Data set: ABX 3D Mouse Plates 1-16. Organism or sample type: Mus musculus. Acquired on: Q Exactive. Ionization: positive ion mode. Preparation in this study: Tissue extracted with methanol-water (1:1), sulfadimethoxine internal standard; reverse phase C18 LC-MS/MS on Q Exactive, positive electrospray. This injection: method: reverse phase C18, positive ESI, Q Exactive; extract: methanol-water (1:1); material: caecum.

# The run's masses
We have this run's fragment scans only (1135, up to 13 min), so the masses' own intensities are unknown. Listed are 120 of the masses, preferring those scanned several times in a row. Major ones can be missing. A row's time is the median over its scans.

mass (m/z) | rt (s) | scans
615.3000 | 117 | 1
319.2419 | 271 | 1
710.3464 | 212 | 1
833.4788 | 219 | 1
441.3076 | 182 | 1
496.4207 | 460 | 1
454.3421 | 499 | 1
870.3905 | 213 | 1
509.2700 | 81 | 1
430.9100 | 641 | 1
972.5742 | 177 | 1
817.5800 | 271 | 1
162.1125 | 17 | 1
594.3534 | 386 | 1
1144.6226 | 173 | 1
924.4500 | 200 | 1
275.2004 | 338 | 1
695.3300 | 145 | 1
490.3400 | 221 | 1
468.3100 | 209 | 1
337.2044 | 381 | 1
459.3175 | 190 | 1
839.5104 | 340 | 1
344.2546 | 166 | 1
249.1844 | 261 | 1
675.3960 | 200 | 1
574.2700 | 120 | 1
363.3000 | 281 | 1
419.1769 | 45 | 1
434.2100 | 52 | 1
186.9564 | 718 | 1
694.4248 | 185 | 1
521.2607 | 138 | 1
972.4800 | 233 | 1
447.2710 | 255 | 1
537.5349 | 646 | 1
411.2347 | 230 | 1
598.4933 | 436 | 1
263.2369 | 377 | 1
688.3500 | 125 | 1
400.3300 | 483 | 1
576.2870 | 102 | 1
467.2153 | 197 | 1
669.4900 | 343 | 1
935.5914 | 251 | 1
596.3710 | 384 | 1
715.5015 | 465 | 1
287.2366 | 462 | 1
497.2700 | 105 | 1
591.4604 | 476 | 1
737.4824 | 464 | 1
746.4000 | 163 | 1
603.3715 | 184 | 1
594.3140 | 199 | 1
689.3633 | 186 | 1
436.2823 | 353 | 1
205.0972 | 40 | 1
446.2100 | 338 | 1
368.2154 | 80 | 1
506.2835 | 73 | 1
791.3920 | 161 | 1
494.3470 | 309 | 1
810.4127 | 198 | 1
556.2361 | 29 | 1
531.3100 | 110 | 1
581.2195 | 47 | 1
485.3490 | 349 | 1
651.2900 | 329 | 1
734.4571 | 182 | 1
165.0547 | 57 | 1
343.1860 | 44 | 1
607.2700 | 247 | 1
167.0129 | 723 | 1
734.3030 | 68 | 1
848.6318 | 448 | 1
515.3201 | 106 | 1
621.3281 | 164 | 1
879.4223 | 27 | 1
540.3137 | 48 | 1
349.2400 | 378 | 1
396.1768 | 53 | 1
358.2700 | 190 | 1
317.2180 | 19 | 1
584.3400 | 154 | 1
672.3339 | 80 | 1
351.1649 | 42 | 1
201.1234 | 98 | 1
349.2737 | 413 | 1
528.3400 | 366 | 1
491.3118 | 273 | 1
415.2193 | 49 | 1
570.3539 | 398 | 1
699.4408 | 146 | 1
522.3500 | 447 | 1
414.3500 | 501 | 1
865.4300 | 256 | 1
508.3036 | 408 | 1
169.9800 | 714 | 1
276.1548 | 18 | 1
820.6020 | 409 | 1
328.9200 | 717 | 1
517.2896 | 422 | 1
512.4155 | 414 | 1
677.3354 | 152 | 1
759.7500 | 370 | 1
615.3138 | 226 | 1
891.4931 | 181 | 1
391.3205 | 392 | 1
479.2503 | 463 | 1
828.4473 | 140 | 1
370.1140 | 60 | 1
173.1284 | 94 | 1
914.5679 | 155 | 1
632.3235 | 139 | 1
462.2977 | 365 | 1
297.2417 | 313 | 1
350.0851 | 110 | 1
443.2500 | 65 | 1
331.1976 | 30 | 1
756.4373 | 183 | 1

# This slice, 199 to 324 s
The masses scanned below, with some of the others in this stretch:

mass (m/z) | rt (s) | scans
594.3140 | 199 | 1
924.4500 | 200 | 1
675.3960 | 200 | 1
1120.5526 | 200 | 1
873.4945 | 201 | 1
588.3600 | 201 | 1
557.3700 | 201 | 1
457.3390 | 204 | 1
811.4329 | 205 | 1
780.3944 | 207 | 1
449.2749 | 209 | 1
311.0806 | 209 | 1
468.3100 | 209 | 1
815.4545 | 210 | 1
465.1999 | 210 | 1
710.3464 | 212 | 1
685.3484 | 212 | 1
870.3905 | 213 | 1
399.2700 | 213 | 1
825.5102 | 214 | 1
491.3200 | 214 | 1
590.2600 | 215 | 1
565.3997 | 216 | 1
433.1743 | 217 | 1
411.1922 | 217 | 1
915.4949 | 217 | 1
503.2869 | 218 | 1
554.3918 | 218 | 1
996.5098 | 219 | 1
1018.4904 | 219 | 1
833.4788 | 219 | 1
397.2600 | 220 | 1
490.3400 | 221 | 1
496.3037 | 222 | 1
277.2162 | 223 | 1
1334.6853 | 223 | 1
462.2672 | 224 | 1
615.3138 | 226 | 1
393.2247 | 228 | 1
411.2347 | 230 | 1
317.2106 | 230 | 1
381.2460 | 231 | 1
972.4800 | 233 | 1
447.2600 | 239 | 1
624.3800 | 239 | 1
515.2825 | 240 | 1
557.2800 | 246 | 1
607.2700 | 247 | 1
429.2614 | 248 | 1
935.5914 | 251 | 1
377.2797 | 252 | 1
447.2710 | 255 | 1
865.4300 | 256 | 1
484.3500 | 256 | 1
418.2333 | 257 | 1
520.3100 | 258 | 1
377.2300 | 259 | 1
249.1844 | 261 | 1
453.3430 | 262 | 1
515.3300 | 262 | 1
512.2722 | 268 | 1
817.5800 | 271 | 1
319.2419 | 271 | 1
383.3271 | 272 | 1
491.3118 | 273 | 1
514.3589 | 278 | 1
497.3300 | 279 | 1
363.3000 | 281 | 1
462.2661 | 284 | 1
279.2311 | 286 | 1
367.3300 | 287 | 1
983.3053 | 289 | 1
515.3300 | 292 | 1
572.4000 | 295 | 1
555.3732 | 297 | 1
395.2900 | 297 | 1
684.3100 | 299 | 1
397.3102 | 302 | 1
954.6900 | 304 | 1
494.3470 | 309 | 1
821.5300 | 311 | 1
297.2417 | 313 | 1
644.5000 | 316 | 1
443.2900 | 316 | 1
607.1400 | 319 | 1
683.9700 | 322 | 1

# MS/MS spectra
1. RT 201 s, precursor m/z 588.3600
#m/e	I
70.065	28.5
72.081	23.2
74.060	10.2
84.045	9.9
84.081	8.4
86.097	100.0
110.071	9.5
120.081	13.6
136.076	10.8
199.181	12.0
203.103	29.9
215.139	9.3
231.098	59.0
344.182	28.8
Likely formula C27H49N5O9 ([M+H]+, ion C27H50N5O9+). (p = 0.95). Likely class: Carboxylic acids and derivatives.
Peak formulas, by exact mass:
  344.182 = C15H26N3O6+
  231.098 = C9H15N2O5+
  215.139 = C10H19N2O3+
  203.103 = C8H15N2O4+
  199.181 = C11H23N2O+
  136.076 = C8H10NO+
  120.081 = C8H10N+
  110.071 = C5H8N3+
  86.097 = C5H12N+
  84.081 = C5H10N+
  84.045 = C4H6NO+
  74.060 = C3H8NO+
  72.081 = C4H10N+
  70.065 = C4H8N+

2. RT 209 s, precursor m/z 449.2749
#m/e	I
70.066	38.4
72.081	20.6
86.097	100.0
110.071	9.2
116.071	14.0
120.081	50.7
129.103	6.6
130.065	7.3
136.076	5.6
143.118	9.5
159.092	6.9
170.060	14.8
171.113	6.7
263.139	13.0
Likely formula C23H36N4O5 ([M+H]+, ion C23H37N4O5+). (p = 0.75).
Peak formulas, by exact mass:
  263.139 = C14H19N2O3+
  171.113 = C8H15N2O2+
  170.060 = C11H8NO+
  159.092 = C10H11N2+
  143.118 = C7H15N2O+
  136.076 = C8H10NO+
  130.065 = C9H8N+
  120.081 = C8H10N+
  116.071 = C5H10NO2+
  110.071 = C5H8N3+
  86.097 = C5H12N+
  72.081 = C4H10N+
  70.066 = C4H8N+

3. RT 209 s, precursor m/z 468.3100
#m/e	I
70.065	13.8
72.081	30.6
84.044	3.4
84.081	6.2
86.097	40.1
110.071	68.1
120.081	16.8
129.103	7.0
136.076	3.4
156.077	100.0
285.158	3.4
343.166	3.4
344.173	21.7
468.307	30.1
By mass alone: 156.077 C6H10N3O2+, 120.081 C8H10N+, 110.071 C5H8N3+, 86.097 C5H12N+, 84.081 C5H10N+, 72.081 C4H10N+, 70.065 C4H8N+.

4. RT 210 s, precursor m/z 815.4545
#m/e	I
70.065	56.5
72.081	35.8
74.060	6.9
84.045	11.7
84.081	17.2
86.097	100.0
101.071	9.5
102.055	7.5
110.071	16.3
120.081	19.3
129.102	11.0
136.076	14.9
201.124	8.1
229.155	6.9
By mass alone: 136.076 C8H10NO+, 120.081 C8H10N+, 110.071 C5H8N3+, 102.055 C4H8NO2+, 101.071 C4H9N2O+, 86.097 C5H12N+, 84.081 C5H10N+, 84.045 C4H6NO+, 74.060 C3H8NO+, 72.081 C4H10N+, 70.065 C4H8N+.

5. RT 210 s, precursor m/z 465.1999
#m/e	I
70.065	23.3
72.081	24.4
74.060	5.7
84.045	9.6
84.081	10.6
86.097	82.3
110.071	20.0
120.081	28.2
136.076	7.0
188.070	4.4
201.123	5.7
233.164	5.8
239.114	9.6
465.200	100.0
Likely formula C24H30N2O6 ([M+Na]+, ion C24H30N2NaO6+). (p = 0.79). Likely class: Cinnamic acids and derivatives. Another ion of the same compound would help confirm this.
Peak formulas, by exact mass:
  465.200 = C24H30N2NaO6+ (precursor)
  233.164 = C14H21N2O+
  201.123 = C9H17N2O3+
  188.070 = C11H10NO2+
  136.076 = C8H10NO+
  120.081 = C8H10N+
  86.097 = C5H12N+
  84.081 = C5H10N+
  84.045 = C4H6NO+
  74.060 = C3H8NO+
  72.081 = C4H10N+
  70.065 = C4H8N+

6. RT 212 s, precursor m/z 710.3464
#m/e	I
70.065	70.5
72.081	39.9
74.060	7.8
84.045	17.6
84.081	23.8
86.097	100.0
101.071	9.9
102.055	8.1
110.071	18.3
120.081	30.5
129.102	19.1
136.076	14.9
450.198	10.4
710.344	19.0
By mass alone: 136.076 C8H10NO+, 120.081 C8H10N+, 110.071 C5H8N3+, 102.055 C4H8NO2+, 101.071 C4H9N2O+, 86.097 C5H12N+, 84.081 C5H10N+, 84.045 C4H6NO+, 74.060 C3H8NO+, 72.081 C4H10N+, 70.065 C4H8N+.

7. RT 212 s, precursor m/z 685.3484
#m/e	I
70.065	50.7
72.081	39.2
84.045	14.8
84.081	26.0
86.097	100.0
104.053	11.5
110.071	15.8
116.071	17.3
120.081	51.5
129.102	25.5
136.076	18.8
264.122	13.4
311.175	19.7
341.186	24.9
By mass alone: 136.076 C8H10NO+, 120.081 C8H10N+, 116.071 C5H10NO2+, 110.071 C5H8N3+, 86.097 C5H12N+, 84.081 C5H10N+, 84.045 C4H6NO+, 72.081 C4H10N+, 70.065 C4H8N+.

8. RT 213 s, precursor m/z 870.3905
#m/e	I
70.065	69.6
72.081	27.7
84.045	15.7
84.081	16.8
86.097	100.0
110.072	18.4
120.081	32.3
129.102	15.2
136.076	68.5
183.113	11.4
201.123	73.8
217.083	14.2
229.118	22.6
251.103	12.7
Ion formula probably C38H60N7O14S+. (p = 0.65).
Peak formulas, by exact mass:
  251.103 = C12H15N2O4+
  229.118 = C10H17N2O4+
  201.123 = C9H17N2O3+
  183.113 = C9H15N2O2+
  136.076 = C8H10NO+
  120.081 = C8H10N+
  110.072 = C5H8N3+
  86.097 = C5H12N+
  84.081 = C5H10N+
  84.045 = C4H6NO+
  72.081 = C4H10N+
  70.065 = C4H8N+

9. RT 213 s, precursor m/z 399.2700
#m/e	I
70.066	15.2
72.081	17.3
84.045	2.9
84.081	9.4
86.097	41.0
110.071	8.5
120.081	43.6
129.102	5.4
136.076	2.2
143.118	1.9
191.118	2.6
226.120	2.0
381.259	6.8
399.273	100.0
Precursor loses H2O to 381.259. By mass alone: 136.076 C8H10NO+, 120.081 C8H10N+, 110.071 C5H8N3+, 86.097 C5H12N+, 84.081 C5H10N+, 84.045 C4H6NO+, 72.081 C4H10N+, 70.066 C4H8N+. Candidate ion formulas, none certain: C18H35N6O4+ 0.33.

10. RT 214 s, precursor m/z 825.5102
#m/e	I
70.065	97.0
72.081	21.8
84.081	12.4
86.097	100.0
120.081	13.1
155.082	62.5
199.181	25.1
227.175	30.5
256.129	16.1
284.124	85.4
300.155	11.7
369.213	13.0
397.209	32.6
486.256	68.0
Ion formula probably C39H69N8O11+. (p = 0.77).
Peak formulas, by exact mass:
  486.256 = C21H36N5O8+
  300.155 = C13H22N3O5+
  284.124 = C12H18N3O5+
  256.129 = C11H18N3O4+
  227.175 = C12H23N2O2+
  199.181 = C11H23N2O+
  155.082 = C7H11N2O2+
  120.081 = C8H10N+
  86.097 = C5H12N+
  84.081 = C5H10N+
  72.081 = C4H10N+
  70.065 = C4H8N+

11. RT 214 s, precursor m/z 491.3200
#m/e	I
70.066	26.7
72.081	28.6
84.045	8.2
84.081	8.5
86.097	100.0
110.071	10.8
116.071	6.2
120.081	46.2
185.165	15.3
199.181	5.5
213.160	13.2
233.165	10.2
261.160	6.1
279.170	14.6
Likely formula C26H42N4O5 ([M+H]+, ion C26H43N4O5+). (p = 0.97). Likely class: Polypeptides.
Peak formulas, by exact mass:
  279.170 = C15H23N2O3+
  261.160 = C15H21N2O2+
  233.165 = C14H21N2O+
  213.160 = C11H21N2O2+
  199.181 = C11H23N2O+
  185.165 = C10H21N2O+
  120.081 = C8H10N+
  116.071 = C5H10NO2+
  110.071 = C5H8N3+
  86.097 = C5H12N+
  84.081 = C5H10N+
  84.045 = C4H6NO+
  72.081 = C4H10N+
  70.066 = C4H8N+

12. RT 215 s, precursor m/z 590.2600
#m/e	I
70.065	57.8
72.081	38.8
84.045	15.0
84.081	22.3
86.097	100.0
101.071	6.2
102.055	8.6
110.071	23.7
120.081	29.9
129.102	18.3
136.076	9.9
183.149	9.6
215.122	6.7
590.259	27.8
By mass alone: 136.076 C8H10NO+, 120.081 C8H10N+, 110.071 C5H8N3+, 102.055 C4H8NO2+, 101.071 C4H9N2O+, 86.097 C5H12N+, 84.081 C5H10N+, 84.045 C4H6NO+, 72.081 C4H10N+, 70.065 C4H8N+.

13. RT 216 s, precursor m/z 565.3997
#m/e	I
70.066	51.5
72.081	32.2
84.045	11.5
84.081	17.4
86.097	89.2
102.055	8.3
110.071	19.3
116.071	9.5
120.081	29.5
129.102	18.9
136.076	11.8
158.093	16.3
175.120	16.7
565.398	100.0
By mass alone: 136.076 C8H10NO+, 120.081 C8H10N+, 116.071 C5H10NO2+, 110.071 C5H8N3+, 102.055 C4H8NO2+, 86.097 C5H12N+, 84.081 C5H10N+, 84.045 C4H6NO+, 72.081 C4H10N+, 70.066 C4H8N+.

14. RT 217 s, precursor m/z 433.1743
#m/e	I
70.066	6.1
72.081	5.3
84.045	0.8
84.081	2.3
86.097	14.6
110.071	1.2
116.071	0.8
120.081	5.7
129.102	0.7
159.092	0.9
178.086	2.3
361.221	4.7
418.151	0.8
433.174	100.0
Ion formula probably C23H26N2NaO5+. (p = 0.70).
Peak formulas, by exact mass:
  433.174 = C23H26N2NaO5+ (precursor)
  178.086 = C10H12NO2+
  159.092 = C10H11N2+
  120.081 = C8H10N+
  116.071 = C5H10NO2+
  86.097 = C5H12N+
  84.081 = C5H10N+
  84.045 = C4H6NO+
  72.081 = C4H10N+
  70.066 = C4H8N+

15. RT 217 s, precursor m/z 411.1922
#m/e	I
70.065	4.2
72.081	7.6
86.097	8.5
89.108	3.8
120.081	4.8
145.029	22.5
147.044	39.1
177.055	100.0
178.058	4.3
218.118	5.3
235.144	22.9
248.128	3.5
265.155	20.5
[M+H]+ of C23H26N2O5, probably COc1cc(C=CC(=O)NCCCCNC(=O)C=Cc2ccc(O)cc2)ccc1O. (p = 0.72). Likely class: Cinnamic acids and derivatives.
Structure candidates for C23H26N2O5 [M+H]+, most likely first:
  COc1cc(C=CC(=O)NCCCCNC(=O)C=Cc2ccc(O)cc2)ccc1O 72%
  Coumaroyl feruloylputrescine, COc1cc(C=CC(=O)N(CCCCN)C(=O)C=Cc2ccc(O)cc2)ccc1O 4%
  not listed 24%
Peak formulas, by exact mass:
  265.155 = C14H21N2O3+
  235.144 = C13H19N2O2+ (piece *NCCCCNC(=O)C=Cc1ccc(O)cc1)
  218.118 = C13H16NO2+ (piece *CCCCNC(=O)C=Cc1ccc(O)cc1)
  177.055 = C10H9O3+ feruloyl acylium
  147.044 = C9H7O2+ coumaroyl acylium
  145.029 = C9H5O2+
  120.081 = C8H10N+
  86.097 = C5H12N+
  72.081 = C4H10N+
  70.065 = C4H8N+

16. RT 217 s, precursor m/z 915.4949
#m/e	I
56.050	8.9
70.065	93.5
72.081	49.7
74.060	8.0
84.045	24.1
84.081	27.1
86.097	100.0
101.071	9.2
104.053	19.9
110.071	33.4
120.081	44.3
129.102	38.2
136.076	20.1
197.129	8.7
Ion formula probably C48H67N8O10+. This spectrum alone may not be enough to confirm it. (p = 0.55).
Peak formulas, by exact mass:
  197.129 = C10H17N2O2+
  136.076 = C8H10NO+
  120.081 = C8H10N+
  110.071 = C5H8N3+
  101.071 = C4H9N2O+
  86.097 = C5H12N+
  84.081 = C5H10N+
  84.045 = C4H6NO+
  74.060 = C3H8NO+
  72.081 = C4H10N+
  70.065 = C4H8N+
  56.050 = C3H6N+

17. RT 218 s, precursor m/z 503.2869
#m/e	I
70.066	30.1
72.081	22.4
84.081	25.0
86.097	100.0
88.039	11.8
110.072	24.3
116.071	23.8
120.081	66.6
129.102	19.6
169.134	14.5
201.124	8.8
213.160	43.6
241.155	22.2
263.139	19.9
Ion formula probably C26H39N4O6+. Another ion of the same compound would help confirm this. (p = 0.57).
Peak formulas, by exact mass:
  263.139 = C14H19N2O3+
  241.155 = C12H21N2O3+
  213.160 = C11H21N2O2+
  201.124 = C9H17N2O3+
  169.134 = C9H17N2O+
  120.081 = C8H10N+
  116.071 = C5H10NO2+
  110.072 = C5H8N3+
  88.039 = C3H6NO2+
  86.097 = C5H12N+
  84.081 = C5H10N+
  72.081 = C4H10N+
  70.066 = C4H8N+

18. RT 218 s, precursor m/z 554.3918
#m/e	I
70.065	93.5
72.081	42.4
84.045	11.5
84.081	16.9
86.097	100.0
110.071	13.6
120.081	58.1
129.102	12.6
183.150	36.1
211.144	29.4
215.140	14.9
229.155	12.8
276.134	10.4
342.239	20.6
Likely formula C28H51N5O6 ([M+H]+, ion C28H52N5O6+). (p = 0.79).
Peak formulas, by exact mass:
  342.239 = C17H32N3O4+
  276.134 = C14H18N3O3+
  229.155 = C11H21N2O3+
  215.140 = C10H19N2O3+
  211.144 = C11H19N2O2+
  183.150 = C10H19N2O+
  120.081 = C8H10N+
  110.071 = C5H8N3+
  86.097 = C5H12N+
  84.081 = C5H10N+
  84.045 = C4H6NO+
  72.081 = C4H10N+
  70.065 = C4H8N+

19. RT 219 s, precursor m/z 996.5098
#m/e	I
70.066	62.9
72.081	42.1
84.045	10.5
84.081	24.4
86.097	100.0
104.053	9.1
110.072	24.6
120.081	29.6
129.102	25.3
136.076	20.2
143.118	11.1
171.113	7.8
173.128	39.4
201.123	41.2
By mass alone: 171.113 C8H15N2O2+, 143.118 C7H15N2O+, 136.076 C8H10NO+, 120.081 C8H10N+, 86.097 C5H12N+, 84.081 C5H10N+, 84.045 C4H6NO+, 72.081 C4H10N+, 70.066 C4H8N+.

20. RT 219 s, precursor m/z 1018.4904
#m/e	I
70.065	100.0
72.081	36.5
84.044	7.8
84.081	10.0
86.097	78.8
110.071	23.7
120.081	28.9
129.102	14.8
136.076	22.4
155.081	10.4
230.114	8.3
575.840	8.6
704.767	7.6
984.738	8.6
By mass alone: 136.076 C8H10NO+, 120.081 C8H10N+, 110.071 C5H8N3+, 86.097 C5H12N+, 84.081 C5H10N+, 84.044 C4H6NO+, 72.081 C4H10N+, 70.065 C4H8N+.

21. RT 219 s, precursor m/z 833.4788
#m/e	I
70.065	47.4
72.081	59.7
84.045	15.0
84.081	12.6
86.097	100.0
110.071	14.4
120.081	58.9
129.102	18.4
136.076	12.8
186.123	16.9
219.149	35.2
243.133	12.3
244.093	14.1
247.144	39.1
Ion formula probably C40H65N8O11+. This scan alone may not settle the call. (p = 0.86).
Peak formulas, by exact mass:
  247.144 = C14H19N2O2+
  244.093 = C9H14N3O5+
  243.133 = C9H17N5O3+•
  219.149 = C13H19N2O+
  186.123 = C8H16N3O2+
  136.076 = C8H10NO+
  120.081 = C8H10N+
  110.071 = C5H8N3+
  86.097 = C5H12N+
  84.081 = C5H10N+
  84.045 = C4H6NO+
  72.081 = C4H10N+
  70.065 = C4H8N+

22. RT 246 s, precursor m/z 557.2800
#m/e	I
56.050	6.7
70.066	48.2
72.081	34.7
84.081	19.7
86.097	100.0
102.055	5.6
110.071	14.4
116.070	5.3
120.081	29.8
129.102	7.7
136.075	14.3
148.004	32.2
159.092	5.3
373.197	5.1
By mass alone: 159.092 C10H11N2+, 120.081 C8H10N+, 116.070 C5H10NO2+, 110.071 C5H8N3+, 102.055 C4H8NO2+, 86.097 C5H12N+, 84.081 C5H10N+, 72.081 C4H10N+, 70.066 C4H8N+, 56.050 C3H6N+.

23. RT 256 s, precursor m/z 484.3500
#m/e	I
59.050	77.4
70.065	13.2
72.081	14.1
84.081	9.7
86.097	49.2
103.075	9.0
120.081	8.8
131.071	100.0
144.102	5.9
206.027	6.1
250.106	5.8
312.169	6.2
Ion formula probably C23H50NO9+. (p = 0.69).
Peak formulas, by exact mass:
  131.071 = C6H11O3+
  103.075 = C5H11O2+
  59.050 = C3H7O+

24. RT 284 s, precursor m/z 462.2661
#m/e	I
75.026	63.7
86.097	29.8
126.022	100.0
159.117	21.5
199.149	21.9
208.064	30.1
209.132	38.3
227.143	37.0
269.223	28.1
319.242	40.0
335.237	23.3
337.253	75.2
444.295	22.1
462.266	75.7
Composition C26H40NO4S+; not identified further. Possibly formed in the source. (p = 0.93).
Peak formulas, by exact mass:
  462.266 = C26H40NO4S+ (precursor)
  337.253 = C24H33O+
  335.237 = C24H31O+
  319.242 = C24H31+
  227.143 = C16H19O+
  209.132 = C16H17+
  208.064 = C7H14NO4S+
  199.149 = C15H19+
  159.117 = C12H15+
  126.022 = C2H8NO3S+
  86.097 = C5H12N+
  75.026 = C3H7S+

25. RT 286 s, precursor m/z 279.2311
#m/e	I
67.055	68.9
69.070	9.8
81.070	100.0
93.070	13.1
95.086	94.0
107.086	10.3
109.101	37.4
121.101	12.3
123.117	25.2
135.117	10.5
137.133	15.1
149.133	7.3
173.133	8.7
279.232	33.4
Composition C18H31O2+; not identified further. (p = 1.00). Likely class: Fatty Acyls.
Peak formulas, by exact mass:
  279.232 = C18H31O2+ (precursor)
  149.133 = C11H17+
  137.133 = C10H17+
  135.117 = C10H15+
  123.117 = C9H15+
  121.101 = C9H13+
  109.101 = C8H13+
  107.086 = C8H11+
  95.086 = C7H11+
  93.070 = C7H9+
  81.070 = C6H9+
  69.070 = C5H9+
  67.055 = C5H7+

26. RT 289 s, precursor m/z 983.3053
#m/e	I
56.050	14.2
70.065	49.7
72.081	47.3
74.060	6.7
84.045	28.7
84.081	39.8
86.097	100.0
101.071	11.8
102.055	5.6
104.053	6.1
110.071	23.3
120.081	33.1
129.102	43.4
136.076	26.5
By mass alone: 136.076 C8H10NO+, 120.081 C8H10N+, 110.071 C5H8N3+, 102.055 C4H8NO2+, 101.071 C4H9N2O+, 86.097 C5H12N+, 84.081 C5H10N+, 84.045 C4H6NO+, 74.060 C3H8NO+, 72.081 C4H10N+, 70.065 C4H8N+, 56.050 C3H6N+.

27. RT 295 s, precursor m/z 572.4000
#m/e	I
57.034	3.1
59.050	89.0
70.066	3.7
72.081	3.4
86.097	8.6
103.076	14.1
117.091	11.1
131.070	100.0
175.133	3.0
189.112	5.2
Likely formula C27H54O11 ([M+NH4]+, ion C27H58NO11+). (p = 0.98).
Structure candidates for C27H54O11 [M+NH4]+, most likely first:
  CC(O)COC(C)COC(C)COC(C)COC(C)COC(C)COC(C)COC(C)COC(C)C(=O)O (in silico) 10%
  CC(O)COC(C)COC(C)COC(C)C(=O)OC(C)COC(C)COC(C)COC(C)COC(C)CO 8%
  CC(O)COC(C)COC(C)COC(C)COC(C)COC(C)COC(C)COC(C)COCCC(=O)O 7%
  not listed 75%
Peak formulas, by exact mass:
  189.112 = C9H17O4+
  131.070 = C6H11O3+
  117.091 = C6H13O2+
  103.076 = C5H11O2+
  59.050 = C3H7O+

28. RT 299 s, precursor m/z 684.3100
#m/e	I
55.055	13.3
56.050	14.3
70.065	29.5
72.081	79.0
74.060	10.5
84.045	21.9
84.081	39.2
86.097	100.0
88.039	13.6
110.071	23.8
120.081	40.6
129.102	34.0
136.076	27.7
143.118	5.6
By mass alone: 143.118 C7H15N2O+, 136.076 C8H10NO+, 120.081 C8H10N+, 110.071 C5H8N3+, 88.039 C3H6NO2+, 86.097 C5H12N+, 84.081 C5H10N+, 84.045 C4H6NO+, 74.060 C3H8NO+, 72.081 C4H10N+, 70.065 C4H8N+, 56.050 C3H6N+, 55.055 C4H7+.

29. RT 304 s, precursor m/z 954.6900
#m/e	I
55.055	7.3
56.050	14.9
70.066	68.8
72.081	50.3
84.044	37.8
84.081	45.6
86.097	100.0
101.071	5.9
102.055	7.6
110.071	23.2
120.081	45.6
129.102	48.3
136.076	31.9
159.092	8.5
By mass alone: 159.092 C10H11N2+, 136.076 C8H10NO+, 120.081 C8H10N+, 110.071 C5H8N3+, 102.055 C4H8NO2+, 101.071 C4H9N2O+, 86.097 C5H12N+, 84.081 C5H10N+, 84.044 C4H6NO+, 72.081 C4H10N+, 70.066 C4H8N+, 56.050 C3H6N+, 55.055 C4H7+.

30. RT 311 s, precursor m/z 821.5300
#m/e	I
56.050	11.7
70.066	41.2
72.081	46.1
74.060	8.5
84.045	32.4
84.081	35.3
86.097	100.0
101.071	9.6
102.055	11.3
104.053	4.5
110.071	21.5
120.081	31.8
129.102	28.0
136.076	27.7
By mass alone: 136.076 C8H10NO+, 120.081 C8H10N+, 110.071 C5H8N3+, 102.055 C4H8NO2+, 101.071 C4H9N2O+, 86.097 C5H12N+, 84.081 C5H10N+, 84.045 C4H6NO+, 74.060 C3H8NO+, 72.081 C4H10N+, 70.066 C4H8N+, 56.050 C3H6N+.

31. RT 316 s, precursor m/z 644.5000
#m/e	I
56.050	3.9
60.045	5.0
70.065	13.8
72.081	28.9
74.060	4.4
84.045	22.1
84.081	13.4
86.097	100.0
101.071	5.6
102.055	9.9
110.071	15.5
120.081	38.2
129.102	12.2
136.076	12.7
By mass alone: 136.076 C8H10NO+, 120.081 C8H10N+, 110.071 C5H8N3+, 102.055 C4H8NO2+, 101.071 C4H9N2O+, 86.097 C5H12N+, 84.081 C5H10N+, 84.045 C4H6NO+, 72.081 C4H10N+, 70.065 C4H8N+, 60.045 C2H6NO+. Candidate ion formulas, none certain: C38H66N3O5+ 0.46.

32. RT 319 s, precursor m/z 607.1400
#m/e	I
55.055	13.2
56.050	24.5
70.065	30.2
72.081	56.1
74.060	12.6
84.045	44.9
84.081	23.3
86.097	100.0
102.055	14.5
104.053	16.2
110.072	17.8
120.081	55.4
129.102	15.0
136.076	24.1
By mass alone: 136.076 C8H10NO+, 120.081 C8H10N+, 110.072 C5H8N3+, 102.055 C4H8NO2+, 86.097 C5H12N+, 84.081 C5H10N+, 84.045 C4H6NO+, 74.060 C3H8NO+, 72.081 C4H10N+, 70.065 C4H8N+, 56.050 C3H6N+, 55.055 C4H7+.

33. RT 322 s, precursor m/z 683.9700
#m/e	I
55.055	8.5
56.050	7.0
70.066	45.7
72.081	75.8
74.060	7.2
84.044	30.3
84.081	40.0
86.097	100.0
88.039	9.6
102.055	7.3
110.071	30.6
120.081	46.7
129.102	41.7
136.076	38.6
By mass alone: 136.076 C8H10NO+, 120.081 C8H10N+, 110.071 C5H8N3+, 102.055 C4H8NO2+, 88.039 C3H6NO2+, 86.097 C5H12N+, 84.081 C5H10N+, 84.044 C4H6NO+, 74.060 C3H8NO+, 72.081 C4H10N+, 70.066 C4H8N+, 56.050 C3H6N+, 55.055 C4H7+.

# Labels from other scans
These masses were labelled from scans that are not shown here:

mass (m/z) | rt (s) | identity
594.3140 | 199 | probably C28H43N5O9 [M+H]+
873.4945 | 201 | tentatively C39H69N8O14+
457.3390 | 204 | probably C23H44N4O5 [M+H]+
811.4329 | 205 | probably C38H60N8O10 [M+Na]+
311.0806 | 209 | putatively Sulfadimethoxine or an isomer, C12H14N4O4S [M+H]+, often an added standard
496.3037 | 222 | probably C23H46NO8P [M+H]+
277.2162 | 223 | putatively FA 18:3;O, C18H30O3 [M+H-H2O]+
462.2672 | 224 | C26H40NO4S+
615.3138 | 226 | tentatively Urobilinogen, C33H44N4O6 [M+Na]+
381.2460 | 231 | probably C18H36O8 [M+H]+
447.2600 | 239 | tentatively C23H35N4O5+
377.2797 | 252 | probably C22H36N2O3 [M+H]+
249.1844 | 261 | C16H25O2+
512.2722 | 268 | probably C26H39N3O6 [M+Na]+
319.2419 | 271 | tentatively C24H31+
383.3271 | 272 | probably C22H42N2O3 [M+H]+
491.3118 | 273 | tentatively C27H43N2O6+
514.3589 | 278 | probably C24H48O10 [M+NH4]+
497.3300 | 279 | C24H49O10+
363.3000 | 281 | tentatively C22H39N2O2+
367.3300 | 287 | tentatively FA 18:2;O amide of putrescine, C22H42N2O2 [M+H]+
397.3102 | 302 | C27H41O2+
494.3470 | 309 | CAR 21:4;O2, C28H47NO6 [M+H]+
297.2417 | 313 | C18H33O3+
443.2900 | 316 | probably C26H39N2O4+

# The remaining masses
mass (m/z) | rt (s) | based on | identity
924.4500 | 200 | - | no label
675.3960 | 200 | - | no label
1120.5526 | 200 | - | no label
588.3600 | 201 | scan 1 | probably C27H49N5O9 [M+H]+
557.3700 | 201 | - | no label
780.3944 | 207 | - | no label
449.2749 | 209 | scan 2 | probably C23H36N4O5 [M+H]+
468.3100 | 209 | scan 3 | no label
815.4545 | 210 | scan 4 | no label
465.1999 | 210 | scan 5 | probably C24H30N2O6 [M+Na]+
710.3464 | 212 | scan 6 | no label
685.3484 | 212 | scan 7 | no label
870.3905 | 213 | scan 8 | tentatively C38H60N7O14S+
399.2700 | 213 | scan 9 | no label
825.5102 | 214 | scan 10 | tentatively C39H69N8O11+
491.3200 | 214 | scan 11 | probably C26H42N4O5 [M+H]+
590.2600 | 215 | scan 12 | no label
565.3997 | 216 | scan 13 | no label
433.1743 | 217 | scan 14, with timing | probably [M+Na]+ of the molecule that gives 411.1922 (C23H26N2O5)
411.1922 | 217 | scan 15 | likely COc1cc(C=CC(=O)NCCCCNC(=O)C=Cc2ccc(O)cc2)ccc1O, C23H26N2O5 [M+H]+
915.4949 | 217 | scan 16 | tentatively C48H67N8O10+
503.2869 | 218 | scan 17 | tentatively C26H39N4O6+
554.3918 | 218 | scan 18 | probably C28H51N5O6 [M+H]+
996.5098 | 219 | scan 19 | no label
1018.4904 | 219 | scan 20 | no label
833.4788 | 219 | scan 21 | tentatively C40H65N8O11+
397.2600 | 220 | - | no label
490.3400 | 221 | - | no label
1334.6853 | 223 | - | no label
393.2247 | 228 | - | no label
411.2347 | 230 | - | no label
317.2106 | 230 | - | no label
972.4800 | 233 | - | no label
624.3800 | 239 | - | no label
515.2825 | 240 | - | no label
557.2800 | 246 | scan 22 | no label
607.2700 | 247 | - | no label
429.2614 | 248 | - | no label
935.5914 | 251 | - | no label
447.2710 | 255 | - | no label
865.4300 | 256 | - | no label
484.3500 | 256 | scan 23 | tentatively C23H50NO9+
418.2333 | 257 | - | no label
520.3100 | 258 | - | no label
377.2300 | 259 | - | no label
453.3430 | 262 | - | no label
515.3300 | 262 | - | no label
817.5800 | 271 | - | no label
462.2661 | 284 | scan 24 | probably C26H40NO4S+
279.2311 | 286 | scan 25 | C18H31O2+
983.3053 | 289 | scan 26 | no label
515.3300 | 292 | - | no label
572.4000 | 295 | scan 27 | probably C27H54O11 [M+NH4]+
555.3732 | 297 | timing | probably [M+H]+ of the molecule that gives 572.4000 (C27H54O11)
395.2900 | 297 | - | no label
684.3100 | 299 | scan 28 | no label
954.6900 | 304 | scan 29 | no label
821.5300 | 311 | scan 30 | no label
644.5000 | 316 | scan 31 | no label
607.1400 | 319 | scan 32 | no label
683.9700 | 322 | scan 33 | no label

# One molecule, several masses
- At 217 s, 2 masses probably come from one molecule, likely COc1cc(C=CC(=O)NCCCCNC(=O)C=Cc2ccc(O)cc2)ccc1O (C23H26N2O5): 411.1922 [M+H]+ and 433.1743 [M+Na]+.
- At 295 s, 2 masses probably come from one molecule, C27H54O11: 572.4000 [M+NH4]+ and 555.3732 [M+H]+.